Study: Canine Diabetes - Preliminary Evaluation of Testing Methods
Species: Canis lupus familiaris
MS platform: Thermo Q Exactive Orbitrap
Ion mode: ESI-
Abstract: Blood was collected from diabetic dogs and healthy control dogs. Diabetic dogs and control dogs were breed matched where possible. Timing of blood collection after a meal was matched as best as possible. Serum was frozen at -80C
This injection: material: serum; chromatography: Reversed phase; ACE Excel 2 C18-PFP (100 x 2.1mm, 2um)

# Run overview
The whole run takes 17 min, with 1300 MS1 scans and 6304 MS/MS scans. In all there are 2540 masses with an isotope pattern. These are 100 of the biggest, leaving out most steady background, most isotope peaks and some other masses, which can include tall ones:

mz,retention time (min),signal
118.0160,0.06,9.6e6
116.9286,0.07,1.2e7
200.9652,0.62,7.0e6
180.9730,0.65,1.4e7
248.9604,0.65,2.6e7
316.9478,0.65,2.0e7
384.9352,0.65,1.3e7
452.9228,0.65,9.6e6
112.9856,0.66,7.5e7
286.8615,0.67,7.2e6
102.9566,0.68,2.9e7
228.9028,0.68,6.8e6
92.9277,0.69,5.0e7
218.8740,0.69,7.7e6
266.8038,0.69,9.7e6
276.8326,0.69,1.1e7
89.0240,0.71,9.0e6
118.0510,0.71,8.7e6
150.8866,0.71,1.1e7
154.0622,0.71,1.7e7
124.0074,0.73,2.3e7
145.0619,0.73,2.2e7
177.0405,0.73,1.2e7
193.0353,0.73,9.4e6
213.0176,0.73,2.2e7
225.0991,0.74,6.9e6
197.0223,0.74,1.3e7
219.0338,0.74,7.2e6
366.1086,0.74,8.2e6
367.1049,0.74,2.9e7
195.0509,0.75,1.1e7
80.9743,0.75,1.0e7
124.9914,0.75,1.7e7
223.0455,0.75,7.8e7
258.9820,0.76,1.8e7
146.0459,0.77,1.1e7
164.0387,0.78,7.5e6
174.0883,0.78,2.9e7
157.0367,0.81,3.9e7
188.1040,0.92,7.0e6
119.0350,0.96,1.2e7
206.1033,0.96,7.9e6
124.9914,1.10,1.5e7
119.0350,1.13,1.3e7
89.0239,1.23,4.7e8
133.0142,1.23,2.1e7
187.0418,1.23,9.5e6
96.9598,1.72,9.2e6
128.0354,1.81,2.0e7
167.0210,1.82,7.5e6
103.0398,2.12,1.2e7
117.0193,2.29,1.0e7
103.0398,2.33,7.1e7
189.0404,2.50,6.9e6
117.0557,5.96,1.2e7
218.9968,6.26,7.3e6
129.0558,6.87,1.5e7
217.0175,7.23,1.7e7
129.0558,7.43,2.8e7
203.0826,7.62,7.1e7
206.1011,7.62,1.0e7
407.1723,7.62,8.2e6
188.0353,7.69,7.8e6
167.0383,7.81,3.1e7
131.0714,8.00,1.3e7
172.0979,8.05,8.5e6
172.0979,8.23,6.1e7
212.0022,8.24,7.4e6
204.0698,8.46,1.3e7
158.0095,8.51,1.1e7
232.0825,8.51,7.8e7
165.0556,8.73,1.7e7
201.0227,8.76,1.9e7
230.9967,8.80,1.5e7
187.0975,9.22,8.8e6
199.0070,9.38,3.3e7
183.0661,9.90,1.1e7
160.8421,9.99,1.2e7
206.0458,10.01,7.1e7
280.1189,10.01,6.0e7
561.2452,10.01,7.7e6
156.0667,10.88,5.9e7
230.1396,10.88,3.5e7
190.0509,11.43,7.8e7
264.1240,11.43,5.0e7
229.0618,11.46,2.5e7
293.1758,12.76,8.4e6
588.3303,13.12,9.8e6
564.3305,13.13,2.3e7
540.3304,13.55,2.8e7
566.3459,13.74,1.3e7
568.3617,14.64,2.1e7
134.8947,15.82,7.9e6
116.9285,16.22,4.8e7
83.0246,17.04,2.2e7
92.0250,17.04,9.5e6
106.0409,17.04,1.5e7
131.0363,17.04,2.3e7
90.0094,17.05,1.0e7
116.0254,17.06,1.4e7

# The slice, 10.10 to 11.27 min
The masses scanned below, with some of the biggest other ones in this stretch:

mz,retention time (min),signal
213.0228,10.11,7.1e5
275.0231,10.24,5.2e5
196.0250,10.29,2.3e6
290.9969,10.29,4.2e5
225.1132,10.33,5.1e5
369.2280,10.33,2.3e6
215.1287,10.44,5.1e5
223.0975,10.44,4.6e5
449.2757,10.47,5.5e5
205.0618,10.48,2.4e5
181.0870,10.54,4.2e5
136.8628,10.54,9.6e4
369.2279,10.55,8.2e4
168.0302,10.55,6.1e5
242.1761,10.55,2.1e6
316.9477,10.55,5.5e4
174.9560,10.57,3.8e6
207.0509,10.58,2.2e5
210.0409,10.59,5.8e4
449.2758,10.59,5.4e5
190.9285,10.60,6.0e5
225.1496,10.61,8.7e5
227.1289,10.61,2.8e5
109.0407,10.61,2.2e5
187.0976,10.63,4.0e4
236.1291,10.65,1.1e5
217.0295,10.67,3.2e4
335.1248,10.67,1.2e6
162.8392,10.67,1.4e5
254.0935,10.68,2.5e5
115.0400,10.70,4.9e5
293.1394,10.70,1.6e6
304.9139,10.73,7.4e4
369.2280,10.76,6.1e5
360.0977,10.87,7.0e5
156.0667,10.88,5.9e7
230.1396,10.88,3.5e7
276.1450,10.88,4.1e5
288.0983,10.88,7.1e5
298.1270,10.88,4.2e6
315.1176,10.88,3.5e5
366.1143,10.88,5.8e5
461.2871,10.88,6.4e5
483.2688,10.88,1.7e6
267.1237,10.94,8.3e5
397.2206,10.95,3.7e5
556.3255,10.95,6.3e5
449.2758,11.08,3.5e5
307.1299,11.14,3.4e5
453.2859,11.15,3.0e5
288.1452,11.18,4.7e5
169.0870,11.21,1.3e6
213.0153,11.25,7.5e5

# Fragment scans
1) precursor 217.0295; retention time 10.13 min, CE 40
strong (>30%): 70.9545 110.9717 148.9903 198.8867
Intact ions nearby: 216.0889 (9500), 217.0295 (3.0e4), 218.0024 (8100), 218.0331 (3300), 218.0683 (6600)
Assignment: Likely inorganic or metal-containing ion.

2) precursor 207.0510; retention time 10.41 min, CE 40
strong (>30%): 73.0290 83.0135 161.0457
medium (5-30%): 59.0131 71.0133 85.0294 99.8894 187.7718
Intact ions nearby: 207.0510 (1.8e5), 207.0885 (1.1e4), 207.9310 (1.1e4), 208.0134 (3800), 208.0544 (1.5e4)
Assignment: Ion formula C7H11O7-; adduct and structure open.
Assigned peaks:
  59.0131 C2H3O2-
  71.0133 C3H3O2-
  73.0290 C3H5O2-
  83.0135 C4H3O2-
  85.0294 C4H5O2-
  161.0457 C6H9O5-

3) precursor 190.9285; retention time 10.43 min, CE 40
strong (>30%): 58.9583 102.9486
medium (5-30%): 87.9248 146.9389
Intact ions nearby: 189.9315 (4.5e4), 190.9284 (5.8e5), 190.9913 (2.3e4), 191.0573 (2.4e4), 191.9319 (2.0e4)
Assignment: Likely inorganic or metal-containing ion.

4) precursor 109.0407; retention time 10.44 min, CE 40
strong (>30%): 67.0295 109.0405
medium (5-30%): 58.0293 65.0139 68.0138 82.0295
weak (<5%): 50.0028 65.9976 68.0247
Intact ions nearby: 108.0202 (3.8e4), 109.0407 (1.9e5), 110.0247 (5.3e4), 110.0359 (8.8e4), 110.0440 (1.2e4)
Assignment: Likely formula C5H6N2O ([M-H]-, ion C5H5N2O-).
Assigned peaks:
  50.0028 C3N-
  65.0139 C3HN2-
  67.0295 C3H3N2-
  68.0138 C3H2NO-
  82.0295 C4H4NO-
  109.0405 precursor
Ranked candidates for C5H6N2O [M-H]-:
  N-[(Z)-2-cyanoethenyl]acetamide, CC(=O)NC=CC#N, p=31%
  N-(1-cyanoethenyl)acetamide, C=C(C#N)NC(C)=O, p=12%
  1-Acetylimidazole, CC(=O)n1ccnc1, p=4%
  other, p=53%

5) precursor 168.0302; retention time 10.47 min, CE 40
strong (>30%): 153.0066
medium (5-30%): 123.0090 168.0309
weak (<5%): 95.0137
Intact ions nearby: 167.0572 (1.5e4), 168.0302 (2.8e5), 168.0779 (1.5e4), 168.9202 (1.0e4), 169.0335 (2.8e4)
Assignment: Likely formula C7H7NO4 ([M-H]-, ion C7H6NO4-).
Assigned peaks:
  95.0137 C5H3O2-
  168.0309 precursor
Ranked candidates for C7H7NO4 [M-H]-:
  2-Methoxy-4-nitrophenol, COc1cc([N+](=O)[O-])ccc1O, p=8%
  2-Methoxy-5-nitrophenol, COc1ccc([N+](=O)[O-])cc1O, p=7%
  other, p=85%

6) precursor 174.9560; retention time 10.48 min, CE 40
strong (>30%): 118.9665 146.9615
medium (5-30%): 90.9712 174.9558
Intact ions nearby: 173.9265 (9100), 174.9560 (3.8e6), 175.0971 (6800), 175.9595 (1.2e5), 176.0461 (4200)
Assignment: Probably not a sample metabolite as such: calcium adduct ion, CaC3H3O6-.

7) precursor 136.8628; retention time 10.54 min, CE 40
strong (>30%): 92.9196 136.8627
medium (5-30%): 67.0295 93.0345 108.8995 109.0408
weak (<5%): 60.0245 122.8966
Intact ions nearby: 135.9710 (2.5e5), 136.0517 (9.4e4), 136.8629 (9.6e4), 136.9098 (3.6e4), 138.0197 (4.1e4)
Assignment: Likely inorganic or metal-containing ion. The spectrum may be mixed.

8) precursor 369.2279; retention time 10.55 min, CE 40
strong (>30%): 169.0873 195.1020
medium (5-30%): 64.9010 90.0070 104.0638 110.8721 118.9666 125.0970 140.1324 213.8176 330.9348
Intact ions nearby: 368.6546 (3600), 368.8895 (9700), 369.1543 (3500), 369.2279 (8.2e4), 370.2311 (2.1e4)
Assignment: [M-H]- of C20H34O6; best candidate, uncertain: TXB2, CCCCCC(O)C=CC1OC(O)CC(O)C1CC=CCCCC(=O)O.
Assigned peaks:
  125.0970 C8H13O-
  169.0873 C9H13O3-
  195.1020 C11H15O3-
Ranked candidates for C20H34O6 [M-H]-:
  TXB2, CCCCCC(O)C=CC1OC(O)CC(O)C1CC=CCCCC(=O)O, p=67%
  other, p=33%

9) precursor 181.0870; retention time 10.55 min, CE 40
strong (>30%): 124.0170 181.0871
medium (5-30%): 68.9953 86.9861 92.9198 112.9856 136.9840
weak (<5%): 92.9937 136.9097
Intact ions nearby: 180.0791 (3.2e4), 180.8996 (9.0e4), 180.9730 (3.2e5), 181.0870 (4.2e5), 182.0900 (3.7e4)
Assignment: Likely formula C10H14O3 ([M-H]-, ion C10H13O3-). Class: Benzene and substituted derivatives.
Assigned peaks:
  124.0170 C6H4O3-•
  181.0871 precursor

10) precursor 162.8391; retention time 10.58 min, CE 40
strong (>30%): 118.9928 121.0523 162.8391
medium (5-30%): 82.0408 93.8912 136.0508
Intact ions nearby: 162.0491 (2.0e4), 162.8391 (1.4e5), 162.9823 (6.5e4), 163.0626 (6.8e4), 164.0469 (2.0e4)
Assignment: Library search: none. No confident formula. The spectrum may be mixed.

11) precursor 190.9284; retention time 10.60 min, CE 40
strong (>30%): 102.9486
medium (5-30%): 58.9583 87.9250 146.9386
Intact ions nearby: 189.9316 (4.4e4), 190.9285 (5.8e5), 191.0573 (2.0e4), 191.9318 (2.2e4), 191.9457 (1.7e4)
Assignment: Likely inorganic or metal-containing ion.

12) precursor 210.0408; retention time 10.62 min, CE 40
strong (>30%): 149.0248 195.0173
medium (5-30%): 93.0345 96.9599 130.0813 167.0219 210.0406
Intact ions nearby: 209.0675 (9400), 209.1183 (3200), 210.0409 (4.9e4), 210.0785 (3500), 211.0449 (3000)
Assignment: Likely formula C9H9NO5 ([M-H]-, ion C9H8NO5-).
Assigned peaks:
  93.0345 C6H5O-
  149.0248 C8H5O3-
  167.0219 C7H5NO4-•
  195.0173 C8H5NO5-•
  210.0406 precursor
Ranked candidates for C9H9NO5 [M-H]-:
  Topaquinone, NC(CC1=CC(=O)C(=O)C=C1O)C(=O)O, p=44%
  other, p=56%

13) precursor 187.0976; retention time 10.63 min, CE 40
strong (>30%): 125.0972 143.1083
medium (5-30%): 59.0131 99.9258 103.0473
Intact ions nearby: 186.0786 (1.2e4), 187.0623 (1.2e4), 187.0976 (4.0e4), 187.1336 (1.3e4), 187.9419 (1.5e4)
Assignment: Likely formula C9H16O4 ([M-H]-, ion C9H15O4-). Class: Fatty Acyls.
Assigned peaks:
  59.0131 C2H3O2-
  125.0972 C8H13O-
  143.1083 C8H15O2-
Ranked candidates for C9H16O4 [M-H]-:
  3,4-dimethylheptanedioic acid, CC(CCC(=O)O)C(C)CC(=O)O, p=13%
  3-(2-methylpropyl)pentanedioic acid, CC(C)CC(CC(=O)O)CC(=O)O, p=4%
  3-butylpentanedioic acid, CCCCC(CC(=O)O)CC(=O)O, p=3%
  other, p=80%

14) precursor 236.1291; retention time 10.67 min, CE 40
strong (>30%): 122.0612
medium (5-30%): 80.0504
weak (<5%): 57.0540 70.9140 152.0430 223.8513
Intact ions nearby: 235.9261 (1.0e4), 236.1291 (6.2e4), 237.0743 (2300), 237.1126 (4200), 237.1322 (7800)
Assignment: Ion formula C13H18NO3-; adduct and structure open.
Assigned peaks:
  80.0504 C5H6N-
  122.0612 C7H8NO-

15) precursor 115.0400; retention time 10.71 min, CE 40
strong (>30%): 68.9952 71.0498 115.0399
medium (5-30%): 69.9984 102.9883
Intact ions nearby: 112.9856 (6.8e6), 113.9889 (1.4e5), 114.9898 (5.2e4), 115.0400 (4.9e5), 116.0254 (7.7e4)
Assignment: Likely formula C5H8O3 ([M-H]-, ion C5H7O3-).
Assigned peaks:
  71.0498 C4H7O-
  115.0399 precursor
Ranked candidates for C5H8O3 [M-H]-:
  5-oxopentanoate, O=CCCCC(=O)O, p=33%
  3-Oxopentanoic acid, CCC(=O)CC(=O)O, p=10%
  alpha-Ketoisovaleric acid, CC(C)C(=O)C(=O)O, p=4%
  other, p=53%

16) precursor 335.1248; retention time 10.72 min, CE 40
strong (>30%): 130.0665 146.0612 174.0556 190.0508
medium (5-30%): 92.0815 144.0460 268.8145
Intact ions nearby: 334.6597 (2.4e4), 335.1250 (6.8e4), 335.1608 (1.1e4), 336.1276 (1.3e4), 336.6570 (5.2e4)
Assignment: Likely formula C16H20N2O6 ([M-H]-, ion C16H19N2O6-).
Assigned peaks:
  130.0665 C9H8N-
  144.0460 C9H6NO-
  146.0612 C9H8NO-
  174.0556 C10H8NO2-
  190.0508 C10H8NO3-
Ranked candidates for C16H20N2O6 [M-H]-:
  CC(C)(C)OC(=O)NC(CC(=O)c1ccccc1NC=O)C(=O)O, p=10%
  other, p=90%

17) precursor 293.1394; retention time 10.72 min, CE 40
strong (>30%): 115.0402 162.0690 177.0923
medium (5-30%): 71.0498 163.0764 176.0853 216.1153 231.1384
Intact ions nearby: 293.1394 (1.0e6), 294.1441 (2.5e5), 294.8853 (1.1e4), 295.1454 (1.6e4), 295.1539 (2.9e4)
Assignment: Ion formula C16H21O5-; adduct and structure open.
Assigned peaks:
  71.0498 C4H7O-
  115.0402 C5H7O3-
  162.0690 C10H10O2-•
  163.0764 C10H11O2-
  177.0923 C11H13O2-
  216.1153 C14H16O2-•
  231.1384 C15H19O2-

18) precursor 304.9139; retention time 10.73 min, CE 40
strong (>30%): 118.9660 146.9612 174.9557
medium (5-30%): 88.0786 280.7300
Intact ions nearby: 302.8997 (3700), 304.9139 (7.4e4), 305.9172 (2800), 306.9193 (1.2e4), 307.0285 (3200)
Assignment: Likely inorganic or metal-containing ion. This scan alone may not settle the call.

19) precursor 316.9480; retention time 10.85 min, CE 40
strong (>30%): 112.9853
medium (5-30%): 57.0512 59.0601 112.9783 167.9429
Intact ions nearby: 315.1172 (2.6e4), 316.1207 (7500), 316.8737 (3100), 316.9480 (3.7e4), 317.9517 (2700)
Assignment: Likely inorganic or metal-containing ion.

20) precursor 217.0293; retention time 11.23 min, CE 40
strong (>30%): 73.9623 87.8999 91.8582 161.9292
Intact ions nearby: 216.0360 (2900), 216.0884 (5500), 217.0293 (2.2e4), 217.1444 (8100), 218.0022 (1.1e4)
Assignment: Likely inorganic or metal-containing ion.

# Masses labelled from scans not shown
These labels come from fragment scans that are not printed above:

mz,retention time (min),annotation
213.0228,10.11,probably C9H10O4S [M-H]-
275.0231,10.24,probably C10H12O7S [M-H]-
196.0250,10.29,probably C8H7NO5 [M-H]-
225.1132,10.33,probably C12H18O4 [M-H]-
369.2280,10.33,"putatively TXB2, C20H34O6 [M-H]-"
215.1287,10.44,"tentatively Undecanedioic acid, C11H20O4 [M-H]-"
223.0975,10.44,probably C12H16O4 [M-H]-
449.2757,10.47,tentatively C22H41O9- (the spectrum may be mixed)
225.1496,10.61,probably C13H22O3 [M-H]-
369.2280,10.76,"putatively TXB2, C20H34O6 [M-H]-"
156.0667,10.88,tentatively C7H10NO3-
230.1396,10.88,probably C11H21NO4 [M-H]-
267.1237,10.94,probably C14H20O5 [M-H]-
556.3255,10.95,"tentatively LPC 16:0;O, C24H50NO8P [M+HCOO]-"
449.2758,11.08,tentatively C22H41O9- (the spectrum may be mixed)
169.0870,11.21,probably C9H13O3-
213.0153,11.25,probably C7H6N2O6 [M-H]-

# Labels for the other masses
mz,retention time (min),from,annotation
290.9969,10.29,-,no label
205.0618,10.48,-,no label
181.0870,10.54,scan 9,probably C10H14O3 [M-H]-
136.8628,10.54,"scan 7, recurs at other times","probably an inorganic or metal-containing ion (perhaps background, or a peak's tail)"
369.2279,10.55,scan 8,"tentatively TXB2, C20H34O6 [M-H]-"
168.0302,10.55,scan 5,probably C7H7NO4 [M-H]-
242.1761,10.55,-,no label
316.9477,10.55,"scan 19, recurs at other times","probably an inorganic or metal-containing ion (perhaps background, or a peak's tail)"
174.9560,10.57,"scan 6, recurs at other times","probably a calcium adduct ion (perhaps background, or a peak's tail)"
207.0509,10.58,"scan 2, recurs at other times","C7H11O7- (perhaps background, or a peak's tail)"
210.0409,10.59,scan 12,probably C9H9NO5 [M-H]-
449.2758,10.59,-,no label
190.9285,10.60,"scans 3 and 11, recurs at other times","probably an inorganic or metal-containing ion (perhaps background, or a peak's tail)"
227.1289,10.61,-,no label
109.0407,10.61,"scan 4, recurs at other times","probably C5H6N2O [M-H]- (perhaps background, or a peak's tail)"
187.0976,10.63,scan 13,probably C9H16O4 [M-H]-
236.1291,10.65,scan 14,C13H18NO3-
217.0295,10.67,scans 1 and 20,probably an inorganic or metal-containing ion
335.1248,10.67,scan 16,probably C16H20N2O6 [M-H]-
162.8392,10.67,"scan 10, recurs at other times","no label (perhaps background, or a peak's tail)"
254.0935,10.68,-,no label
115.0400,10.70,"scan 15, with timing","C5H7O3-, probably an in-source fragment of the molecule that gives 293.1394 (C16H21O5-)"
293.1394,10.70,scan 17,C16H21O5-
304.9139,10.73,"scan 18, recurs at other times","probably an inorganic or metal-containing ion (perhaps background, or a peak's tail)"
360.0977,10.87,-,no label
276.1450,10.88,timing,probably [M+HCOO]- of the molecule that gives 230.1396 (C11H21NO4)
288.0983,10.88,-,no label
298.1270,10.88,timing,probably [M-H+HCOONa]- of the molecule that gives 230.1396 (C11H21NO4)
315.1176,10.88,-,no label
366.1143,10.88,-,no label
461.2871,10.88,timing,probably [2M-H]- of the molecule that gives 230.1396 (C11H21NO4)
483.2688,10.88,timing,probably [2M+Na-2H]- of the molecule that gives 230.1396 (C11H21NO4)
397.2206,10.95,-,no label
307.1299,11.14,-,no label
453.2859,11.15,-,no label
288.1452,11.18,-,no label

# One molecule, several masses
- At 10.88 min, 5 masses probably come from one molecule, C11H21NO4: 230.1396 [M-H]-, 276.1450 [M+HCOO]-, 298.1270 [M-H+HCOONa]-, 461.2871 [2M-H]- and 483.2688 [2M+Na-2H]-.